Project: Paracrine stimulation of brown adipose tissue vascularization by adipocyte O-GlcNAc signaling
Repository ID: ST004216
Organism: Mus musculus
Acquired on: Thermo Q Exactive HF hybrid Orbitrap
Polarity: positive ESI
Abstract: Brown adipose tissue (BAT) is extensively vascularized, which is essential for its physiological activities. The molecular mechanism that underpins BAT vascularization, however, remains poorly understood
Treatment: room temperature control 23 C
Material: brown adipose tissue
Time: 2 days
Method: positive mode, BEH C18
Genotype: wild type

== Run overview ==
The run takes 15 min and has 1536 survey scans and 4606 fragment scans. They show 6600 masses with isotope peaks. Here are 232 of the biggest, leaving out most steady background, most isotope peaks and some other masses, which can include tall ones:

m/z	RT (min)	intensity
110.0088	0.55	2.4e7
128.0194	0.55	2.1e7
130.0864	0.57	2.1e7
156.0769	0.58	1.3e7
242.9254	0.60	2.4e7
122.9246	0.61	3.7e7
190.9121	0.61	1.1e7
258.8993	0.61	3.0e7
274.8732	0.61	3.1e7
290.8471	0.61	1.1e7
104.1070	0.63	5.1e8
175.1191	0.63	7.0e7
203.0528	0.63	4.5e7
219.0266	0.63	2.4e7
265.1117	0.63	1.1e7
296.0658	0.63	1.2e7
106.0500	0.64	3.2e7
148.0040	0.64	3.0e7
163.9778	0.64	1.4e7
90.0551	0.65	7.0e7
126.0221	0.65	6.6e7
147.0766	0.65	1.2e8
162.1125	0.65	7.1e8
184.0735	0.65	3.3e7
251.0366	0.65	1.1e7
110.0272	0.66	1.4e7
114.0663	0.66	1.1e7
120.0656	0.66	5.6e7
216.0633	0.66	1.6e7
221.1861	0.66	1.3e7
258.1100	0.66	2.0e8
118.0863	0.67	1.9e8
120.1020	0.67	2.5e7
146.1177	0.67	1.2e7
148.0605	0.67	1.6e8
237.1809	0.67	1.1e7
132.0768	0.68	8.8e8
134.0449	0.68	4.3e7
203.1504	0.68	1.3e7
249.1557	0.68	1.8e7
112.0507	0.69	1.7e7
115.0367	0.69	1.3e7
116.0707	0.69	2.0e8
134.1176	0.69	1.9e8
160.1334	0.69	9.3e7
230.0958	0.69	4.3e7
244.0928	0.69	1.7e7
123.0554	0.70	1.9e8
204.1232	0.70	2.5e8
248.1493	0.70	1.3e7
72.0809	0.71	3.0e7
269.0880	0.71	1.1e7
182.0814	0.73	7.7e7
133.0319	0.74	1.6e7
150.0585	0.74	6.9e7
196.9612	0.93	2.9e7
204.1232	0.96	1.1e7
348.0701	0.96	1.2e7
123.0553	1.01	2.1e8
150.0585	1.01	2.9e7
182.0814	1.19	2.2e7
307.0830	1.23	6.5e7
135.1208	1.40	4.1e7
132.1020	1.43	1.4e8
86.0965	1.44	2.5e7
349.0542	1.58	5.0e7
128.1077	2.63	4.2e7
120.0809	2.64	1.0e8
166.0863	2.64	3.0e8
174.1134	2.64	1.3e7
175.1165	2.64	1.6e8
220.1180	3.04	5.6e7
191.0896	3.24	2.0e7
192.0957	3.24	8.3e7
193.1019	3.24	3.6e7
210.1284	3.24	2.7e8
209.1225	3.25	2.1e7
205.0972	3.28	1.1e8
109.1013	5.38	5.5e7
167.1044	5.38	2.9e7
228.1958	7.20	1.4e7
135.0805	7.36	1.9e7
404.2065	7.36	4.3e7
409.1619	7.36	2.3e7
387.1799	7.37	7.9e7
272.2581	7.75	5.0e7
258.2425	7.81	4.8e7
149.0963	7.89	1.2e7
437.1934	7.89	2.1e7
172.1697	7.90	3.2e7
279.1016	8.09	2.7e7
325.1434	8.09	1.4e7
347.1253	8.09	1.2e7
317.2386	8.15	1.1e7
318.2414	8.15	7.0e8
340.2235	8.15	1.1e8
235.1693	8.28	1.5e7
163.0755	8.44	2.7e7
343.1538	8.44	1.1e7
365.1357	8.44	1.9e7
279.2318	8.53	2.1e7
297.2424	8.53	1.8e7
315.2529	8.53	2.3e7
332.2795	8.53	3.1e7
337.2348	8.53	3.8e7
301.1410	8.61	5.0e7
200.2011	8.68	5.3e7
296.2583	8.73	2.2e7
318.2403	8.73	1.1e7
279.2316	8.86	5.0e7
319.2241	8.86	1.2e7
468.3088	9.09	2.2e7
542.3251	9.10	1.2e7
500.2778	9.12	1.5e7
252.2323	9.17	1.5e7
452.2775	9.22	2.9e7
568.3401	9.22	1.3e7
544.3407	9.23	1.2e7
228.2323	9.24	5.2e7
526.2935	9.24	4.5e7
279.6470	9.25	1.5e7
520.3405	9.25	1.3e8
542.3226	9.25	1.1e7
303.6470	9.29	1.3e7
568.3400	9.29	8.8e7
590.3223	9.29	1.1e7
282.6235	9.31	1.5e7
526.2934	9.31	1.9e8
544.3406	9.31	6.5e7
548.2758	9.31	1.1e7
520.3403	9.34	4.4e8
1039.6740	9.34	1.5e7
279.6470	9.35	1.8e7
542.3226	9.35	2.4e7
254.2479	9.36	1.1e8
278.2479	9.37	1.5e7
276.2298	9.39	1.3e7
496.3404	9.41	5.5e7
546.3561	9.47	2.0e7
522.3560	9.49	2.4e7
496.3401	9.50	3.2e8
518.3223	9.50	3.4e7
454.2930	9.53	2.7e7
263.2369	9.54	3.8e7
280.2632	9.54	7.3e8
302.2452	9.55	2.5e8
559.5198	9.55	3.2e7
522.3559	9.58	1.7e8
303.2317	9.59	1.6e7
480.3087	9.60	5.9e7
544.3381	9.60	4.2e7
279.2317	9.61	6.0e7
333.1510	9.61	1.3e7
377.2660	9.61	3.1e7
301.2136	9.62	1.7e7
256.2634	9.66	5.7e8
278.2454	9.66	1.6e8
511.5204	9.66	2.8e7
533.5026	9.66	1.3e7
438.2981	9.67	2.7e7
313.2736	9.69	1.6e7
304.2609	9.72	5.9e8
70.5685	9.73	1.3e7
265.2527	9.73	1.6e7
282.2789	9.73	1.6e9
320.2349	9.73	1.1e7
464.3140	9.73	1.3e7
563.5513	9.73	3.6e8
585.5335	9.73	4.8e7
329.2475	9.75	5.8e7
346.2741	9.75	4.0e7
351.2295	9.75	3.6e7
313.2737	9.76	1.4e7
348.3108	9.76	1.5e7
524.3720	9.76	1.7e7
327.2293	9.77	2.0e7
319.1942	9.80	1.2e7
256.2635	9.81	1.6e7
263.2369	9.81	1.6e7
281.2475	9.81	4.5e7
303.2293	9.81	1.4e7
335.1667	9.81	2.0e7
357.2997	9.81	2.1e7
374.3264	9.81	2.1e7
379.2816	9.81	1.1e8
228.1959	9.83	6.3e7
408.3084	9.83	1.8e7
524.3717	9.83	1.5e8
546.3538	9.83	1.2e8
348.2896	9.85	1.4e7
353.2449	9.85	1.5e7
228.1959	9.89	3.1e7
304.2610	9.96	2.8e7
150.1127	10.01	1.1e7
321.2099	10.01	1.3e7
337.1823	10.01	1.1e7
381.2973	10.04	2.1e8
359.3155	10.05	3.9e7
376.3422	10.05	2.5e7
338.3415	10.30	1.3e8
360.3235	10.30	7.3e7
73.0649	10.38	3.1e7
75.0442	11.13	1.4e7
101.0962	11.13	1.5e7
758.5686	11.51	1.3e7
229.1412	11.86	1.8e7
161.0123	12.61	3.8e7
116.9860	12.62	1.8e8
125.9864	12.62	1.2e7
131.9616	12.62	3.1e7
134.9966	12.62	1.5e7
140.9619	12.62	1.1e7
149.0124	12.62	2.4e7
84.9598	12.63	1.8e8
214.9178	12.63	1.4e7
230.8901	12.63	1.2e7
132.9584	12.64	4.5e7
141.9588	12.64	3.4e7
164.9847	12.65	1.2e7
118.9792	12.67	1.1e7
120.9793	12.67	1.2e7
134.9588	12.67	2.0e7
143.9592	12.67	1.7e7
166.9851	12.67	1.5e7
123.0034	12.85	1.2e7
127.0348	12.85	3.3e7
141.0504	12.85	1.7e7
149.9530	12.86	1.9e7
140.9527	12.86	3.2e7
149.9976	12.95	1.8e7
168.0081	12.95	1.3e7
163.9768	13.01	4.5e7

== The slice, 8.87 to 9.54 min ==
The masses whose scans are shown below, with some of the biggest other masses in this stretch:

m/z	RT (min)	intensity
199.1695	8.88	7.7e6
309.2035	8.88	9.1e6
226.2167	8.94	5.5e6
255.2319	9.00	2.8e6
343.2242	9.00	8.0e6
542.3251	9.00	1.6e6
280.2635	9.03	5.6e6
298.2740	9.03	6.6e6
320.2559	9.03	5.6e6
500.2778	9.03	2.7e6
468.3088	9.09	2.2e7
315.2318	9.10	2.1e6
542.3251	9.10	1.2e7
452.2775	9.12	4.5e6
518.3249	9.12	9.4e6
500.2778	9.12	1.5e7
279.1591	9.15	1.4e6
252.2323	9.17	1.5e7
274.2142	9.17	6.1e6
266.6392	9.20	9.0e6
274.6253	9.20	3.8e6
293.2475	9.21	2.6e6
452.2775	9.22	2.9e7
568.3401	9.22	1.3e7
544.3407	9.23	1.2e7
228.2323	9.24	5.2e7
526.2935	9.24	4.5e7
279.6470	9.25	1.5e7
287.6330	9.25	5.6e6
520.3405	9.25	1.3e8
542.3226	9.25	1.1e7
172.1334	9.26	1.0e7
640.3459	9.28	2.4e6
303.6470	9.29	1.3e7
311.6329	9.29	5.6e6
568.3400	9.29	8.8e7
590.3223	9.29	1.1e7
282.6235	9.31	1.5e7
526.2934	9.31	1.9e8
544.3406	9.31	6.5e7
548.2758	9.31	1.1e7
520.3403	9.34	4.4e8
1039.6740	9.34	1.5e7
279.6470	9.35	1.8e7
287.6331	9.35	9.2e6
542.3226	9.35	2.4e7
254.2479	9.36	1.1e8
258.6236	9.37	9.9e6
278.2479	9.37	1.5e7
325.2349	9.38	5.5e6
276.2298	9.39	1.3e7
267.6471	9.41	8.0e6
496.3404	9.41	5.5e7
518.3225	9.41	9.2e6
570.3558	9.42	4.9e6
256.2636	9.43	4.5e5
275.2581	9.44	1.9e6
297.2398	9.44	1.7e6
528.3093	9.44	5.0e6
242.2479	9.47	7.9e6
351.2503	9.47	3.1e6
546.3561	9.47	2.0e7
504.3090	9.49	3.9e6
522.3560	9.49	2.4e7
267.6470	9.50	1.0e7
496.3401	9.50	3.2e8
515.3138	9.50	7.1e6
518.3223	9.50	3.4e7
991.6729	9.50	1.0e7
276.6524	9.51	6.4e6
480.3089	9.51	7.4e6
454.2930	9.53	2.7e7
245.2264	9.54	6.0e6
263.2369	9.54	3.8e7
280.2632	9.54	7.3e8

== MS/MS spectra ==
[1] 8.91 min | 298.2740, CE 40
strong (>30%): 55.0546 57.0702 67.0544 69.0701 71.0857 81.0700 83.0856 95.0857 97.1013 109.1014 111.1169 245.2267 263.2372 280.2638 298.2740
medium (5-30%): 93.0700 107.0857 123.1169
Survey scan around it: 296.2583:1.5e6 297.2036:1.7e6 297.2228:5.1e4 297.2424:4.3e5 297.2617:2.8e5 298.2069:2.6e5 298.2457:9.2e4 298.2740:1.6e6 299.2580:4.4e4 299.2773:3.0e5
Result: Composition C18H36NO2+; not identified further. Estimated probability 1.00.
Assigned peaks: 298.2740 precursor; 280.2638 C18H34NO+ loss of H2O; 263.2372 C18H31O+ loss of H2O + NH3; 245.2267 C18H29+ loss of 2 H2O + NH3; 123.1169 C9H15+ loss of C9H21NO2; 111.1169 C8H15+ loss of C10H21NO2; 109.1014 C8H13+ loss of C10H23NO2; 107.0857 C8H11+; 97.1013 C7H13+; 95.0857 C7H11+; 93.0700 C7H9+; 83.0856 C6H11+; 81.0700 C6H9+; 71.0857 C5H11+; 69.0701 C5H9+; 67.0544 C5H7+; 57.0702 C4H9+; 55.0546 C4H7+

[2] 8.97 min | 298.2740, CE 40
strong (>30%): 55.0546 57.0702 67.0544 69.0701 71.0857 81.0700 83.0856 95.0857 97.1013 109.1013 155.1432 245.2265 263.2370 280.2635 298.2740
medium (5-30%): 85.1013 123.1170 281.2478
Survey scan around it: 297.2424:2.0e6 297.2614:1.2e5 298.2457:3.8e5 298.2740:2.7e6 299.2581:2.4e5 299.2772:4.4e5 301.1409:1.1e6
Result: Composition C18H36NO2+; not identified further. Estimated probability 1.00.
Assigned peaks: 298.2740 precursor; 281.2478 C18H33O2+ loss of NH3; 280.2635 C18H34NO+ loss of H2O; 263.2370 C18H31O+ loss of H2O + NH3; 245.2265 C18H29+ loss of 2 H2O + NH3; 155.1432 C10H19O+ loss of C8H17NO; 123.1170 C9H15+ loss of C9H21NO2; 109.1013 C8H13+ loss of C10H23NO2; 97.1013 C7H13+; 95.0857 C7H11+; 85.1013 C6H13+; 83.0856 C6H11+; 81.0700 C6H9+; 71.0857 C5H11+; 69.0701 C5H9+; 67.0544 C5H7+; 57.0702 C4H9+; 55.0546 C4H7+

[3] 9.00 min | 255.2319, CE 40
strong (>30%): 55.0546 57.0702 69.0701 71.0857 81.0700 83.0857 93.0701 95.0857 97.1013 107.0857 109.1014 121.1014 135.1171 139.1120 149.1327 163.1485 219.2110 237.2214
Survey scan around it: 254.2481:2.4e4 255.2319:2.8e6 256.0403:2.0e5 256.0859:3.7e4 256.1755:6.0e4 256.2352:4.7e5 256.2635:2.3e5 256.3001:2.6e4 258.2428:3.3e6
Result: Composition C16H31O2+; not identified further. Estimated probability 1.00.
Assigned peaks: 237.2214 C16H29O+ loss of H2O; 219.2110 C16H27+ loss of 2 H2O; 139.1120 C9H15O+ loss of C7H16O; 135.1171 C10H15+; 121.1014 C9H13+; 109.1014 C8H13+ loss of C8H18O2; 107.0857 C8H11+; 97.1013 C7H13+ loss of C9H18O2; 95.0857 C7H11+ loss of C9H20O2; 93.0701 C7H9+; 83.0857 C6H11+ loss of C10H20O2; 81.0700 C6H9+ loss of C10H22O2; 71.0857 C5H11+ loss of C11H20O2; 69.0701 C5H9+ loss of C11H22O2; 57.0702 C4H9+ loss of C12H22O2; 55.0546 C4H7+

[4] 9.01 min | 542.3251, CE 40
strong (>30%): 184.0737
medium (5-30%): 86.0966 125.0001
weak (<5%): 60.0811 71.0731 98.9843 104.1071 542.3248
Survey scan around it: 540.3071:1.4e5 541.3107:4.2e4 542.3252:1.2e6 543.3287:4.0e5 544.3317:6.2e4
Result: Lipid: LPC 20:5 (C28H48NO7P, [M+H]+). The chain is known only by its carbons and double bonds.
Assigned peaks: 542.3248 precursor; 184.0737 C5H15NO4P+; 125.0001 C2H6O4P+; 86.0966 C5H12N+

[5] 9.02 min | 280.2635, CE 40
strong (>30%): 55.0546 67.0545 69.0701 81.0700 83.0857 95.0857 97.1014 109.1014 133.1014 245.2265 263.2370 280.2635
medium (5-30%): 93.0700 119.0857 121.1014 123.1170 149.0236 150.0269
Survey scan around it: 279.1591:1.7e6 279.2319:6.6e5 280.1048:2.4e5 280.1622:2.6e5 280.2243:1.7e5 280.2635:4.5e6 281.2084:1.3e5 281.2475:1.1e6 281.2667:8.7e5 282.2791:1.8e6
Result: Composition C18H34NO+; not identified further. Estimated probability 1.00. Class: Fatty Acyls.
Assigned peaks: 280.2635 precursor; 263.2370 C18H31O+ loss of NH3; 245.2265 C18H29+ loss of H2O + NH3; 133.1014 C10H13+; 123.1170 C9H15+ loss of C9H19NO; 121.1014 C9H13+ loss of C9H21NO; 119.0857 C9H11+; 109.1014 C8H13+ loss of C10H21NO; 97.1014 C7H13+ loss of C11H21NO; 95.0857 C7H11+ loss of C11H23NO; 93.0700 C7H9+ loss of C11H25NO; 83.0857 C6H11+ loss of C12H23NO; 81.0700 C6H9+ loss of C12H25NO; 69.0701 C5H9+; 67.0545 C5H7+; 55.0546 C4H7+

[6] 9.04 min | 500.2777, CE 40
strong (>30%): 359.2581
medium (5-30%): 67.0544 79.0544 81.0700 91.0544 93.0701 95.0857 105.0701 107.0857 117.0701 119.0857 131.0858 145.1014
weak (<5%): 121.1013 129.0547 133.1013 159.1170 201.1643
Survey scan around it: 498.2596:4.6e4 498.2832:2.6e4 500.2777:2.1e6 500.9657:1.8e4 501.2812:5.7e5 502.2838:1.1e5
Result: [M+H]+ of LPE 20:5, C25H42NO7P (rule-based lipid annotation).
Assigned peaks: 359.2581 C23H35O3+ loss of C2H8NO4P; 201.1643 C15H21+; 159.1170 C12H15+; 145.1014 C11H13+; 131.0858 C10H11+; 129.0547 C6H9O3+; 121.1013 C9H13+; 119.0857 C9H11+; 117.0701 C9H9+; 107.0857 C8H11+; 105.0701 C8H9+; 95.0857 C7H11+; 93.0701 C7H9+; 91.0544 C7H7+; 81.0700 C6H9+; 79.0544 C6H7+; 67.0544 C5H7+

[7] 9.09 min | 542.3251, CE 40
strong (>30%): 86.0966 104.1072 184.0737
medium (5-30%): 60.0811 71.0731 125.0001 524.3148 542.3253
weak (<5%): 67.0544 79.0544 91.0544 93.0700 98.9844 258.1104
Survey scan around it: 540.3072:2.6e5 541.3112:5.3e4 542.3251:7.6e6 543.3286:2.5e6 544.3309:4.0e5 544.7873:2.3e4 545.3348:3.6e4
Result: Fragments are those of a lysophosphatidylcholine. Mass fits LPC 20:5, C28H48NO7P, as [M+H]+. Double-bond position and branching are not determined.
Assigned peaks: 542.3253 precursor; 524.3148 C28H47NO6P+ loss of H2O; 184.0737 C5H15NO4P+; 125.0001 C2H6O4P+; 104.1072 C5H14NO+; 86.0966 C5H12N+; 60.0811 C3H10N+

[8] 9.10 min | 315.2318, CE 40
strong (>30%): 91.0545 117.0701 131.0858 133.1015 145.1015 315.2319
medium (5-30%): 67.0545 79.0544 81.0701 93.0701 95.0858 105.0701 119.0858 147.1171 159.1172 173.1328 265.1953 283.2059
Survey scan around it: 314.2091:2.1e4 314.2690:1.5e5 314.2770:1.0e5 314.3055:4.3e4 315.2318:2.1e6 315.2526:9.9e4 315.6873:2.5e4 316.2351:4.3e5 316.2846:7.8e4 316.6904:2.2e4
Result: Tentatively the lipid FA 20:5;O methyl ester (C21H32O3, [M+H-H2O]+). Estimated probability 0.84.
Assigned peaks: 315.2319 precursor; 283.2059 C20H27O+ loss of CH4O; 265.1953 C20H25+; 173.1328 C13H17+ loss of C8H14O2; 159.1172 C12H15+ loss of C9H16O2; 147.1171 C11H15+ loss of C10H16O2; 145.1015 C11H13+ loss of C10H18O2; 133.1015 C10H13+ loss of C11H18O2; 131.0858 C10H11+ loss of C11H20O2; 119.0858 C9H11+ loss of C12H20O2; 117.0701 C9H9+ loss of C12H22O2; 105.0701 C8H9+; 95.0858 C7H11+; 93.0701 C7H9+; 91.0545 C7H7+; 81.0701 C6H9+; 79.0544 C6H7+; 67.0545 C5H7+

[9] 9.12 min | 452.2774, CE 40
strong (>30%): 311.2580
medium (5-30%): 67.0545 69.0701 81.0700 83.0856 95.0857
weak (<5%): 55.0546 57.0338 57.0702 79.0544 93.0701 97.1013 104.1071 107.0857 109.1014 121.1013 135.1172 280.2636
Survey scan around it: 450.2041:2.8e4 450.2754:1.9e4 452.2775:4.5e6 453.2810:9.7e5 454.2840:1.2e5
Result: Level 3: LPE 16:1 | C21H42NO7P | [M+H]+.
Assigned peaks: 311.2580 C19H35O3+ loss of C2H8NO4P; 121.1013 C9H13+; 97.1013 C7H13+; 95.0857 C7H11+; 83.0856 C6H11+; 81.0700 C6H9+; 69.0701 C5H9+; 67.0545 C5H7+; 57.0338 C3H5O+; 55.0546 C4H7+

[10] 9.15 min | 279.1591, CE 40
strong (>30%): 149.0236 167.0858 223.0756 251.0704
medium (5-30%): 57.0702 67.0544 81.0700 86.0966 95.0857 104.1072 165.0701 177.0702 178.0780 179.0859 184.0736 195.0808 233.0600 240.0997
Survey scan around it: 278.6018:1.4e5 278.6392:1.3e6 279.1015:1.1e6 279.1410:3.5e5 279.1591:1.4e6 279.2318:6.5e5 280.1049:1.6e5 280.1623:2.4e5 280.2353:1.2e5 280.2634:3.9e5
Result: Composition C16H23O4+; not identified further. Estimated probability 1.00.
Candidates for C16H22O4 [M+H]+, with the chance of each: Dibutyl phthalate, CCCCOC(=O)c1ccccc1C(=O)OCCCC: 0.23; Diisobutyl phthalate, CC(C)COC(=O)c1ccccc1C(=O)OCC(C)C: 0.06; MEHP, CCCCC(CC)COC(=O)c1ccccc1C(=O)O: 0.03; Octyl hydrogen phthalate, CCCCCCCCOC(=O)c1ccccc1C(=O)O: 0.03; other: 0.65
Assigned peaks: 195.0808 C14H11O+; 179.0859 C14H11+; 178.0780 C14H10+•; 177.0702 C14H9+; 167.0858 C13H11+; 165.0701 C13H9+; 149.0236 C8H5O3+ loss of C8H18O; 95.0857 C7H11+ loss of C9H12O4; 81.0700 C6H9+ loss of C10H14O4; 67.0544 C5H7+; 57.0702 C4H9+

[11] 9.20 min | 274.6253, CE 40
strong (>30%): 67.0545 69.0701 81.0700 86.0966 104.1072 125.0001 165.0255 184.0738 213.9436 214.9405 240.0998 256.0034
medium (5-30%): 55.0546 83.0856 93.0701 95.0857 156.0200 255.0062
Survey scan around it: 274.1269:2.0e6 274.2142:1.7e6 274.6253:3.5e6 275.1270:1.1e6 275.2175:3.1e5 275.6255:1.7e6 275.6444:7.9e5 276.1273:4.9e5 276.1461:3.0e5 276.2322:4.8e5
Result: No confident match or formula. The spectrum may be mixed.

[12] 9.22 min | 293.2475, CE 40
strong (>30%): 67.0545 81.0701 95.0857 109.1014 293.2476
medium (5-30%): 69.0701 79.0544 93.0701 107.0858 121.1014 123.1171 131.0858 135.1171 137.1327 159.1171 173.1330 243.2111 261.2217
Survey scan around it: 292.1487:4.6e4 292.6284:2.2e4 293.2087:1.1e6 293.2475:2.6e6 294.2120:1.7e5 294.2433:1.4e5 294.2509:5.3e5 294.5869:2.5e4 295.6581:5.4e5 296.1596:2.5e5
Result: Tentatively the lipid FA 18:3 methyl ester (C19H32O2, [M+H]+). Estimated probability 0.59.
Assigned peaks: 293.2476 precursor; 261.2217 C18H29O+ loss of CH4O; 243.2111 C18H27+; 159.1171 C12H15+; 137.1327 C10H17+ loss of C9H16O2; 135.1171 C10H15+ loss of C9H18O2; 131.0858 C10H11+; 123.1171 C9H15+ loss of C10H18O2; 121.1014 C9H13+ loss of C10H20O2; 109.1014 C8H13+ loss of C11H20O2; 107.0858 C8H11+ loss of C11H22O2; 95.0857 C7H11+ loss of C12H22O2; 93.0701 C7H9+; 81.0701 C6H9+; 79.0544 C6H7+; 69.0701 C5H9+; 67.0545 C5H7+

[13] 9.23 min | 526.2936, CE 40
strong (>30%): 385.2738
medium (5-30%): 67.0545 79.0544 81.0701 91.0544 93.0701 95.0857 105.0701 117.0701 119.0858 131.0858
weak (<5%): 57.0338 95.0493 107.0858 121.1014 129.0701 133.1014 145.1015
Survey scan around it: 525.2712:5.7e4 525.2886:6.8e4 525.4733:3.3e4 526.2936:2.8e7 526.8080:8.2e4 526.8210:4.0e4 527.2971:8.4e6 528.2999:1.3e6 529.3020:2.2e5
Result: Level 3: LPE 22:6 | C27H44NO7P | [M+H]+.
Assigned peaks: 385.2738 C25H37O3+ loss of C2H8NO4P; 131.0858 C10H11+; 119.0858 C9H11+; 117.0701 C9H9+; 107.0858 C8H11+; 105.0701 C8H9+; 95.0857 C7H11+; 95.0493 C6H7O+; 93.0701 C7H9+; 91.0544 C7H7+; 81.0701 C6H9+; 79.0544 C6H7+; 67.0545 C5H7+

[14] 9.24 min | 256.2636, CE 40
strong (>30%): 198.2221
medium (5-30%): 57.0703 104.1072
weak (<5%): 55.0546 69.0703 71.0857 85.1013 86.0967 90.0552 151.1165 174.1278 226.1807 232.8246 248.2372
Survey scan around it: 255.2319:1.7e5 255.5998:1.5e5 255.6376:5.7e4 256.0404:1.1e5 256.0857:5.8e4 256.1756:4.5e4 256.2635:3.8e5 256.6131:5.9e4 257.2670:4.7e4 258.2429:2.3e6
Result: Composition C16H34NO+; not identified further. Estimated probability 0.97.
Assigned peaks: 198.2221 C13H28N+ loss of C3H6O; 104.1072 C5H14NO+ loss of C11H20; 57.0703 C4H9+ loss of C12H25NO

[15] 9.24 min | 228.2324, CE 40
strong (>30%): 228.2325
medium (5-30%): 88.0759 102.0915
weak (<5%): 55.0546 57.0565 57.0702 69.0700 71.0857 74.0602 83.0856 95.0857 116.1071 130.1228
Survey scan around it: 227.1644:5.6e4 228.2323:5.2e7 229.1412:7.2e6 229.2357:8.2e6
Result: [M+H]+ of C14H29NO: Tetradecanamide, CCCCCCCCCCCCCC(N)=O, or an isomer much like it. Estimated probability 0.93.
Assigned peaks: 228.2325 precursor; 130.1228 C7H16NO+ loss of C7H14; 116.1071 C6H14NO+ loss of C8H16; 102.0915 C5H12NO+ loss of C9H18; 95.0857 C7H11+; 88.0759 C4H10NO+ loss of C10H20; 83.0856 C6H11+ loss of C8H19NO; 74.0602 C3H8NO+ loss of C11H22; 71.0857 C5H11+ loss of C9H19NO; 69.0700 C5H9+ loss of C9H21NO; 57.0702 C4H9+ loss of C10H21NO; 55.0546 C4H7+ loss of C10H23NO

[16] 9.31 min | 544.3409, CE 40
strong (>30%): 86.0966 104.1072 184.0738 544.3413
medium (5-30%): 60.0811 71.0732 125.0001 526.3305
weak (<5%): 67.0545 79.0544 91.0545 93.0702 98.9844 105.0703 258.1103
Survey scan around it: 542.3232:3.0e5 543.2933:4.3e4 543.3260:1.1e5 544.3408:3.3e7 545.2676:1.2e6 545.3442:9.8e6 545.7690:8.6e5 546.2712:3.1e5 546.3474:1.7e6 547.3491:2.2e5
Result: LPC 20:4, C28H50NO7P, [M+H]+; lysophosphatidylcholine by its class-specific fragments.
Assigned peaks: 544.3413 precursor; 526.3305 C28H49NO6P+ loss of H2O; 184.0738 C5H15NO4P+; 125.0001 C2H6O4P+; 104.1072 C5H14NO+; 86.0966 C5H12N+; 60.0811 C3H10N+

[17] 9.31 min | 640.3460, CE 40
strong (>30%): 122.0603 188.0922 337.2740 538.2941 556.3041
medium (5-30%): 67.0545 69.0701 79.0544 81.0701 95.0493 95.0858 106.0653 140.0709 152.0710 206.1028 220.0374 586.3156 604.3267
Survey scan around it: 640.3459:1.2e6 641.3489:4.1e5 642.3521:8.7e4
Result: Ion C29H55NO12P+, likely [M+H]+ of C29H54NO12P; structure open. Estimated probability 0.91.
Candidates for C29H54NO12P [M+H]+, with the chance of each: CCCCCC=CCC=CCCCCCCCC(=O)OCC(O)COP(=O)(O)OCCNCC1(O)OCC(O)C(O)C1O: 0.39; CCCCCC=CCC=CCCCCCCCC(=O)OC(CO)COP(=O)(O)OCCNCC1(O)OCC(O)C(O)C1O: 0.27; Hexosyl LPE 18:2, CCCCCC=CCC=CCCCCCCCC(=O)OC(CO)COP(=O)(O)OCCNC1OC(CO)C(O)C(O)C1O: 0.06; other: 0.28
Assigned peaks: 604.3267 C29H51NO10P+ loss of 2 H2O; 586.3156 C29H49NO9P+ loss of 3 H2O; 556.3041 C28H47NO8P+; 538.2941 C28H45NO7P+; 337.2740 C21H37O3+; 220.0374 C7H11NO5P+; 206.1028 C8H16NO5+; 188.0922 C8H14NO4+; 152.0710 C8H10NO2+; 140.0709 C7H10NO2+; 122.0603 C7H8NO+; 106.0653 C7H8N+; 95.0858 C7H11+; 95.0493 C6H7O+; 81.0701 C6H9+; 79.0544 C6H7+; 69.0701 C5H9+; 67.0545 C5H7+

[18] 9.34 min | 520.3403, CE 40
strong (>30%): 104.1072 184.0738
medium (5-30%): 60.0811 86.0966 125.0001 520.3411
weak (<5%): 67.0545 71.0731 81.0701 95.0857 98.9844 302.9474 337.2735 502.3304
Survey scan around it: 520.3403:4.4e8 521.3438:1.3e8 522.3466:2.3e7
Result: Level 3: LPC 18:2 | C26H50NO7P | [M+H]+. Double-bond position and branching are not determined.
Assigned peaks: 520.3411 precursor; 502.3304 C26H49NO6P+ loss of H2O; 184.0738 C5H15NO4P+; 125.0001 C2H6O4P+; 104.1072 C5H14NO+; 86.0966 C5H12N+; 60.0811 C3H10N+

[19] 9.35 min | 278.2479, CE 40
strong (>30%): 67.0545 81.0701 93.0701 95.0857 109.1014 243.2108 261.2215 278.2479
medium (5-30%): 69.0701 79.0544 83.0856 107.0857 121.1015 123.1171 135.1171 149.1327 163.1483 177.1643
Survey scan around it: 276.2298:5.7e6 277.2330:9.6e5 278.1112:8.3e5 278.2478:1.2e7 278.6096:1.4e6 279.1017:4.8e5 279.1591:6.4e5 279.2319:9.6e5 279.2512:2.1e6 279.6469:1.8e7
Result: Composition C18H32NO+; not identified further. Possibly formed in the source. Estimated probability 0.98.
Assigned peaks: 278.2479 precursor; 261.2215 C18H29O+ loss of NH3; 243.2108 C18H27+ loss of H2O + NH3; 177.1643 C13H21+ loss of C5H11NO; 163.1483 C12H19+ loss of C6H13NO; 149.1327 C11H17+ loss of C7H15NO; 135.1171 C10H15+ loss of C8H17NO; 123.1171 C9H15+ loss of C9H17NO; 121.1015 C9H13+ loss of C9H19NO; 109.1014 C8H13+ loss of C10H19NO; 107.0857 C8H11+ loss of C10H21NO; 95.0857 C7H11+ loss of C11H21NO; 93.0701 C7H9+ loss of C11H23NO; 83.0856 C6H11+ loss of C12H21NO; 81.0701 C6H9+ loss of C12H23NO; 79.0544 C6H7+ loss of C12H25NO; 69.0701 C5H9+; 67.0545 C5H7+

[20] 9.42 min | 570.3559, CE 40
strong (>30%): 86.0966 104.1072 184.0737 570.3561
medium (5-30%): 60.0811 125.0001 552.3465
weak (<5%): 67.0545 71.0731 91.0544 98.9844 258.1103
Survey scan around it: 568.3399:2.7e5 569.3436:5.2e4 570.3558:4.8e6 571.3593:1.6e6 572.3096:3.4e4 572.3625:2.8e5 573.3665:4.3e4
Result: Lipid: LPC 22:5 (C30H52NO7P, [M+H]+). Double-bond position and branching are not determined.
Assigned peaks: 570.3561 precursor; 552.3465 C30H51NO6P+ loss of H2O; 184.0737 C5H15NO4P+; 125.0001 C2H6O4P+; 104.1072 C5H14NO+; 86.0966 C5H12N+; 60.0811 C3H10N+

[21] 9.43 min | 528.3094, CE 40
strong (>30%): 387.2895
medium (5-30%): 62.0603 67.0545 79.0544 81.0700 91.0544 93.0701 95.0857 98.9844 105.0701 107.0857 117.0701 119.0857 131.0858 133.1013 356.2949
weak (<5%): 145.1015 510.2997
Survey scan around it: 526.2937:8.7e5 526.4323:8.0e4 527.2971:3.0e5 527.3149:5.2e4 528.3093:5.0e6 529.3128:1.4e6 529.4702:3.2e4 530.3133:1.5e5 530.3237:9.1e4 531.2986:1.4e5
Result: LPE 22:5, C27H46NO7P, [M+H]+; lysophosphatidylethanolamine by its class-specific fragments. The chain is known only by its carbons and double bonds.
Assigned peaks: 510.2997 C27H45NO6P+ loss of H2O; 387.2895 C25H39O3+ loss of C2H8NO4P; 356.2949 C24H38NO+ loss of C3H9O6P; 145.1015 C11H13+; 133.1013 C10H13+; 131.0858 C10H11+; 119.0857 C9H11+; 117.0701 C9H9+; 107.0857 C8H11+; 105.0701 C8H9+; 98.9844 H4O4P+; 95.0857 C7H11+; 93.0701 C7H9+; 91.0544 C7H7+; 81.0700 C6H9+; 79.0544 C6H7+; 67.0545 C5H7+; 62.0603 C2H8NO+

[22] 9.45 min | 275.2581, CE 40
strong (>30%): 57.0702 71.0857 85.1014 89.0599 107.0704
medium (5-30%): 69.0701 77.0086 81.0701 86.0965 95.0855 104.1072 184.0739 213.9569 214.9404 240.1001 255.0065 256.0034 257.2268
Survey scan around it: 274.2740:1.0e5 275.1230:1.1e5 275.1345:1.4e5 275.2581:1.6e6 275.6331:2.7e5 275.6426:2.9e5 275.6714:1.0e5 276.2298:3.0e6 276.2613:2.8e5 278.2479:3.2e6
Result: [M+H]+ of C16H34O3; probably 2-(2-dodecoxyethoxy)ethanol, CCCCCCCCCCCCOCCOCCO or a near isomer. Estimated probability 0.73.
Assigned peaks: 107.0704 C4H11O3+ loss of C12H24; 95.0855 C7H11+; 85.1014 C6H13+ loss of C10H22O3; 81.0701 C6H9+; 71.0857 C5H11+; 69.0701 C5H9+; 57.0702 C4H9+

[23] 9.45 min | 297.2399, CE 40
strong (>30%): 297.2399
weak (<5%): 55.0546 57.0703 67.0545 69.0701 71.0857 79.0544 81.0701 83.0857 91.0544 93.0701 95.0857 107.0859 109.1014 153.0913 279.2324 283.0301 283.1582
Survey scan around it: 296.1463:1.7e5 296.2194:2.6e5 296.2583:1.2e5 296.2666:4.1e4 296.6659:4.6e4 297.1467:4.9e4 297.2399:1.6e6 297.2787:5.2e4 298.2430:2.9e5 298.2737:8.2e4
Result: Appears at about the same time as scan 22, and together they fit one molecule, C16H34O3, as [M+H]+ there and [M+Na]+ here. So this ion is probably C16H34NaO3+.
Assigned peaks: 297.2399 precursor; 109.1014 C8H13+; 107.0859 C8H11+; 95.0857 C7H11+; 93.0701 C7H9+; 83.0857 C6H11+; 81.0701 C6H9+; 79.0544 C6H7+; 71.0857 C5H11+; 69.0701 C5H9+; 67.0545 C5H7+; 57.0703 C4H9+; 55.0546 C4H7+

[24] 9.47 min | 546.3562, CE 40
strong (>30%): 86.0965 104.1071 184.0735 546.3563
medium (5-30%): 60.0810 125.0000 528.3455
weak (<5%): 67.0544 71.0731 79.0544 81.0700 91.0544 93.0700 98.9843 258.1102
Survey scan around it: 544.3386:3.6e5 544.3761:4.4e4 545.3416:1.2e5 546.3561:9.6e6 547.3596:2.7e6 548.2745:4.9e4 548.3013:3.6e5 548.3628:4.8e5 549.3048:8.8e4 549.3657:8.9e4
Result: LPC 20:3, C28H52NO7P, [M+H]+; lysophosphatidylcholine by its class-specific fragments.
Assigned peaks: 546.3563 precursor; 528.3455 C28H51NO6P+ loss of H2O; 184.0735 C5H15NO4P+; 125.0000 C2H6O4P+; 104.1071 C5H14NO+; 86.0965 C5H12N+; 60.0810 C3H10N+

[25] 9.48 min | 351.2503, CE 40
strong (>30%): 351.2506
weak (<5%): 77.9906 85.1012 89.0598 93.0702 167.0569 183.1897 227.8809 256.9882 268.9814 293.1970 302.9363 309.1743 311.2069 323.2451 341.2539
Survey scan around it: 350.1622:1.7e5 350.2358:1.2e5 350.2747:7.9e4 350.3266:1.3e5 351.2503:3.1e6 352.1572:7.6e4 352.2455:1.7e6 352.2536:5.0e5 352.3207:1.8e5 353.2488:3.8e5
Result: No confident match or formula.

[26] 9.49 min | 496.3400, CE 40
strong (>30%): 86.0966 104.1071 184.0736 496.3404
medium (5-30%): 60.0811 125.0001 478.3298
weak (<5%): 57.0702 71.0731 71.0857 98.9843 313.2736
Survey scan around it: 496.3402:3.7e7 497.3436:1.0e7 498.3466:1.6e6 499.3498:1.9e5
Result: LPC 16:0, C24H50NO7P, [M+H]+; lysophosphatidylcholine by its class-specific fragments.
Assigned peaks: 496.3404 precursor; 478.3298 C24H49NO6P+ loss of H2O; 184.0736 C5H15NO4P+; 125.0001 C2H6O4P+; 104.1071 C5H14NO+; 86.0966 C5H12N+; 60.0811 C3H10N+

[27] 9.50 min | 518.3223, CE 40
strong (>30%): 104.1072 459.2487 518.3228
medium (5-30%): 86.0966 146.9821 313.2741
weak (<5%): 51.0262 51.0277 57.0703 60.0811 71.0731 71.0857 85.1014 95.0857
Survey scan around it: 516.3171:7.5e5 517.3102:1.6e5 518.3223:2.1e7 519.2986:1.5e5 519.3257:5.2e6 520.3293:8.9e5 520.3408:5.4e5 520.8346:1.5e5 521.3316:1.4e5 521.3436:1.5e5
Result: Elutes with scan 26, and the two masses fit one molecule, C24H50NO7P, as [M+H]+ there and [M+Na]+ here. LPC 16:0, C24H50NO7P, [M+Na]+ (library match).
Assigned peaks: 518.3228 precursor; 459.2487 C21H41NaO7P+ loss of C3H9N; 313.2741 C19H37O3+; 146.9821 C2H5NaO4P+; 104.1072 C5H14NO+; 95.0857 C7H11+; 86.0966 C5H12N+; 85.1014 C6H13+

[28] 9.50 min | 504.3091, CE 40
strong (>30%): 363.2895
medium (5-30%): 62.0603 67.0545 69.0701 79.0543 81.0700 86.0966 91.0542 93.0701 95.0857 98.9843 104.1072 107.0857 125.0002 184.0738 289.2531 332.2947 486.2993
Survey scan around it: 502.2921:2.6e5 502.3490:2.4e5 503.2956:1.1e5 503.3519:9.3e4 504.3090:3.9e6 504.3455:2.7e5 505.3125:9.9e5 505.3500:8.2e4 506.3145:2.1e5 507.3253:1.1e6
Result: Composition C25H47NO7P+; not identified further. Estimated probability 1.00. Class: Glycerophospholipids.
Assigned peaks: 486.2993 C25H45NO6P+ loss of H2O; 363.2895 C23H39O3+ loss of C2H8NO4P; 332.2947 C22H38NO+ loss of C3H9O6P; 289.2531 C20H33O+; 184.0738 C5H15NO4P+; 125.0002 C2H6O4P+; 107.0857 C8H11+; 104.1072 C5H14NO+; 98.9843 H4O4P+; 95.0857 C7H11+; 93.0701 C7H9+; 91.0542 C7H7+; 86.0966 C5H12N+; 81.0700 C6H9+; 79.0543 C6H7+; 69.0701 C5H9+; 67.0545 C5H7+; 62.0603 C2H8NO+

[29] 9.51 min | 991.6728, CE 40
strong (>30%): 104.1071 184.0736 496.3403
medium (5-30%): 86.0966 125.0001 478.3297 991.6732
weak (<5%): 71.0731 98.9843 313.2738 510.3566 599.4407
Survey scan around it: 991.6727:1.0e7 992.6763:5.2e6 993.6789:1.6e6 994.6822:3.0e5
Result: Comes out with scan 26, and the two masses fit one molecule, C24H50NO7P, as [M+H]+ there and [2M+H]+ here. That would make the ion C48H101N2O14P2+.
Assigned peaks: 991.6732 precursor; 496.3403 C24H51NO7P+; 478.3297 C24H49NO6P+; 184.0736 C5H15NO4P+; 125.0001 C2H6O4P+; 104.1071 C5H14NO+; 86.0966 C5H12N+

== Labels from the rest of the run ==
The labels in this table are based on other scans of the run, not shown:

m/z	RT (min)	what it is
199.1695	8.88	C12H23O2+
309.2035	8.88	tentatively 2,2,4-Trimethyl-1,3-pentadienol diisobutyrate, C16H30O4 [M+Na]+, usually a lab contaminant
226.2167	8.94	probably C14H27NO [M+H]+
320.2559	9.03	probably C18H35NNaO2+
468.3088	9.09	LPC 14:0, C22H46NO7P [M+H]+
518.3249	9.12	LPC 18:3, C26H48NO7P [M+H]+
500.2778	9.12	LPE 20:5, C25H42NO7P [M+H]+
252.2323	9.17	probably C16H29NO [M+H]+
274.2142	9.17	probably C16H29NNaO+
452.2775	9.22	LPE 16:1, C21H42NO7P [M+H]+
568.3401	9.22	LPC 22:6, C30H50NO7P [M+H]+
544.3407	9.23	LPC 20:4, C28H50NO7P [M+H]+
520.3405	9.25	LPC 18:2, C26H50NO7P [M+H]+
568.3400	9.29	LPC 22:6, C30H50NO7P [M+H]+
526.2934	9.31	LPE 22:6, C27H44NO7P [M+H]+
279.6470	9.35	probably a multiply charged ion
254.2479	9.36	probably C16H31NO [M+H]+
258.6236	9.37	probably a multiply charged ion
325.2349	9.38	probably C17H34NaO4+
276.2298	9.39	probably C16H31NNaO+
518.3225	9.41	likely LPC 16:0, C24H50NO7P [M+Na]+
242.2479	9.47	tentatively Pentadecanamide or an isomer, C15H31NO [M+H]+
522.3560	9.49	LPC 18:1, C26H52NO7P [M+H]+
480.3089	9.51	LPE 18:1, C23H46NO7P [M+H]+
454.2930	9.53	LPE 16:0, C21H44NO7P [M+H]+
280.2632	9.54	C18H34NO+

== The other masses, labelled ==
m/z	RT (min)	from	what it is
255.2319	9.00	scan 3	C16H31O2+
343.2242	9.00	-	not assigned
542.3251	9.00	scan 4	LPC 20:5, C28H48NO7P [M+H]+
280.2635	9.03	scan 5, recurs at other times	C18H34NO+ (perhaps background, or a peak's tail)
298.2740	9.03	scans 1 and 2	C18H36NO2+
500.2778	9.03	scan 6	LPE 20:5, C25H42NO7P [M+H]+
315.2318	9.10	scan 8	tentatively FA 20:5;O methyl ester, C21H32O3 [M+H-H2O]+
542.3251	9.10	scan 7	LPC 20:5, C28H48NO7P [M+H]+
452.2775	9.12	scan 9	LPE 16:1, C21H42NO7P [M+H]+
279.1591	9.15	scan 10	C16H23O4+
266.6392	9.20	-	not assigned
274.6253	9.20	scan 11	not assigned
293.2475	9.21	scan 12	tentatively FA 18:3 methyl ester, C19H32O2 [M+H]+
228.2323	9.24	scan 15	Tetradecanamide or an isomer, C14H29NO [M+H]+, usually a lab contaminant
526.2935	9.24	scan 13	LPE 22:6, C27H44NO7P [M+H]+
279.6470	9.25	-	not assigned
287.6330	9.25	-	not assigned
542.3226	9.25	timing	probably [M+Na]+ of the molecule that gives 520.3405 (LPC 18:2)
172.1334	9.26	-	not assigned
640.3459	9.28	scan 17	probably C29H54NO12P [M+H]+
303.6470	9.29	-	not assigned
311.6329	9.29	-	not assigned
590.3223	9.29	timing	probably [M+Na]+ of the molecule that gives 568.3400 (LPC 22:6)
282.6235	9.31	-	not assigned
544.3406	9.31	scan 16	LPC 20:4, C28H50NO7P [M+H]+
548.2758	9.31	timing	probably [M+Na]+ of the molecule that gives 526.2934 (LPE 22:6)
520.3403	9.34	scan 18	LPC 18:2, C26H50NO7P [M+H]+
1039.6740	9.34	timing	probably [2M+H]+ of the molecule that gives 520.3403 (LPC 18:2)
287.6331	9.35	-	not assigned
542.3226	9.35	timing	probably [M+Na]+ of the molecule that gives 520.3403 (LPC 18:2)
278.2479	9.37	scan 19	C18H32NO+
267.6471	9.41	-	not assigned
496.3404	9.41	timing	probably [M+H]+ of the molecule that gives 518.3225 (likely LPC 16:0)
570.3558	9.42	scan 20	LPC 22:5, C30H52NO7P [M+H]+
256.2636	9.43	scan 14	C16H34NO+
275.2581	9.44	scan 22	likely 2-(2-dodecoxyethoxy)ethanol or an isomer, C16H34O3 [M+H]+, usually a lab contaminant
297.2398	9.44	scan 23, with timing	probably [M+Na]+ of the molecule that gives 275.2581 (likely 2-(2-dodecoxyethoxy)ethanol or an isomer), usually a lab contaminant
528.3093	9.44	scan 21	LPE 22:5, C27H46NO7P [M+H]+
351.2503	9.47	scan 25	not assigned
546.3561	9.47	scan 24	LPC 20:3, C28H52NO7P [M+H]+
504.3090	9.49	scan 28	C25H47NO7P+
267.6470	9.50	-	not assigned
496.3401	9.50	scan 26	LPC 16:0, C24H50NO7P [M+H]+
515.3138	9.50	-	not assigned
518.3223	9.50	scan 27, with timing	probably [M+Na]+ of the molecule that gives 496.3401 (LPC 16:0)
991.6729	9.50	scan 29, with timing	probably [2M+H]+ of the molecule that gives 496.3401 (LPC 16:0)
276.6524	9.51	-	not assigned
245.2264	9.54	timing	probably [M+H-H2O]+ of the molecule that gives 280.2632 (C18H30O)
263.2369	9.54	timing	probably [M+H]+ of the molecule that gives 280.2632 (C18H30O)

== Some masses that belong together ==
- At 9.25 min, 2 masses probably come from one molecule, LPC 18:2 (C26H50NO7P): 520.3405 [M+H]+ and 542.3226 [M+Na]+.
- At 9.29 min, 2 masses probably come from one molecule, LPC 22:6 (C30H50NO7P): 568.3400 [M+H]+ and 590.3223 [M+Na]+.
- At 9.31 min, 2 masses probably come from one molecule, LPE 22:6 (C27H44NO7P): 526.2934 [M+H]+ and 548.2758 [M+Na]+.
- At 9.34 min, 3 masses probably come from one molecule, LPC 18:2 (C26H50NO7P): 520.3403 [M+H]+, 542.3226 [M+Na]+ and 1039.6740 [2M+H]+.
- At 9.41 min, 2 masses probably come from one molecule, likely LPC 16:0 (C24H50NO7P): 518.3225 [M+Na]+ and 496.3404 [M+H]+.
- At 9.44 min, 2 masses probably come from one molecule, likely 2-(2-dodecoxyethoxy)ethanol or an isomer (C16H34O3), usually a lab contaminant: 275.2581 [M+H]+ and 297.2398 [M+Na]+.
- At 9.50 min, 3 masses probably come from one molecule, LPC 16:0 (C24H50NO7P): 496.3401 [M+H]+, 518.3223 [M+Na]+ and 991.6729 [2M+H]+.
- At 9.54 min, 3 masses probably come from one molecule, C18H30O: 280.2632 [M+NH4]+, 263.2369 [M+H]+ and 245.2264 [M+H-H2O]+.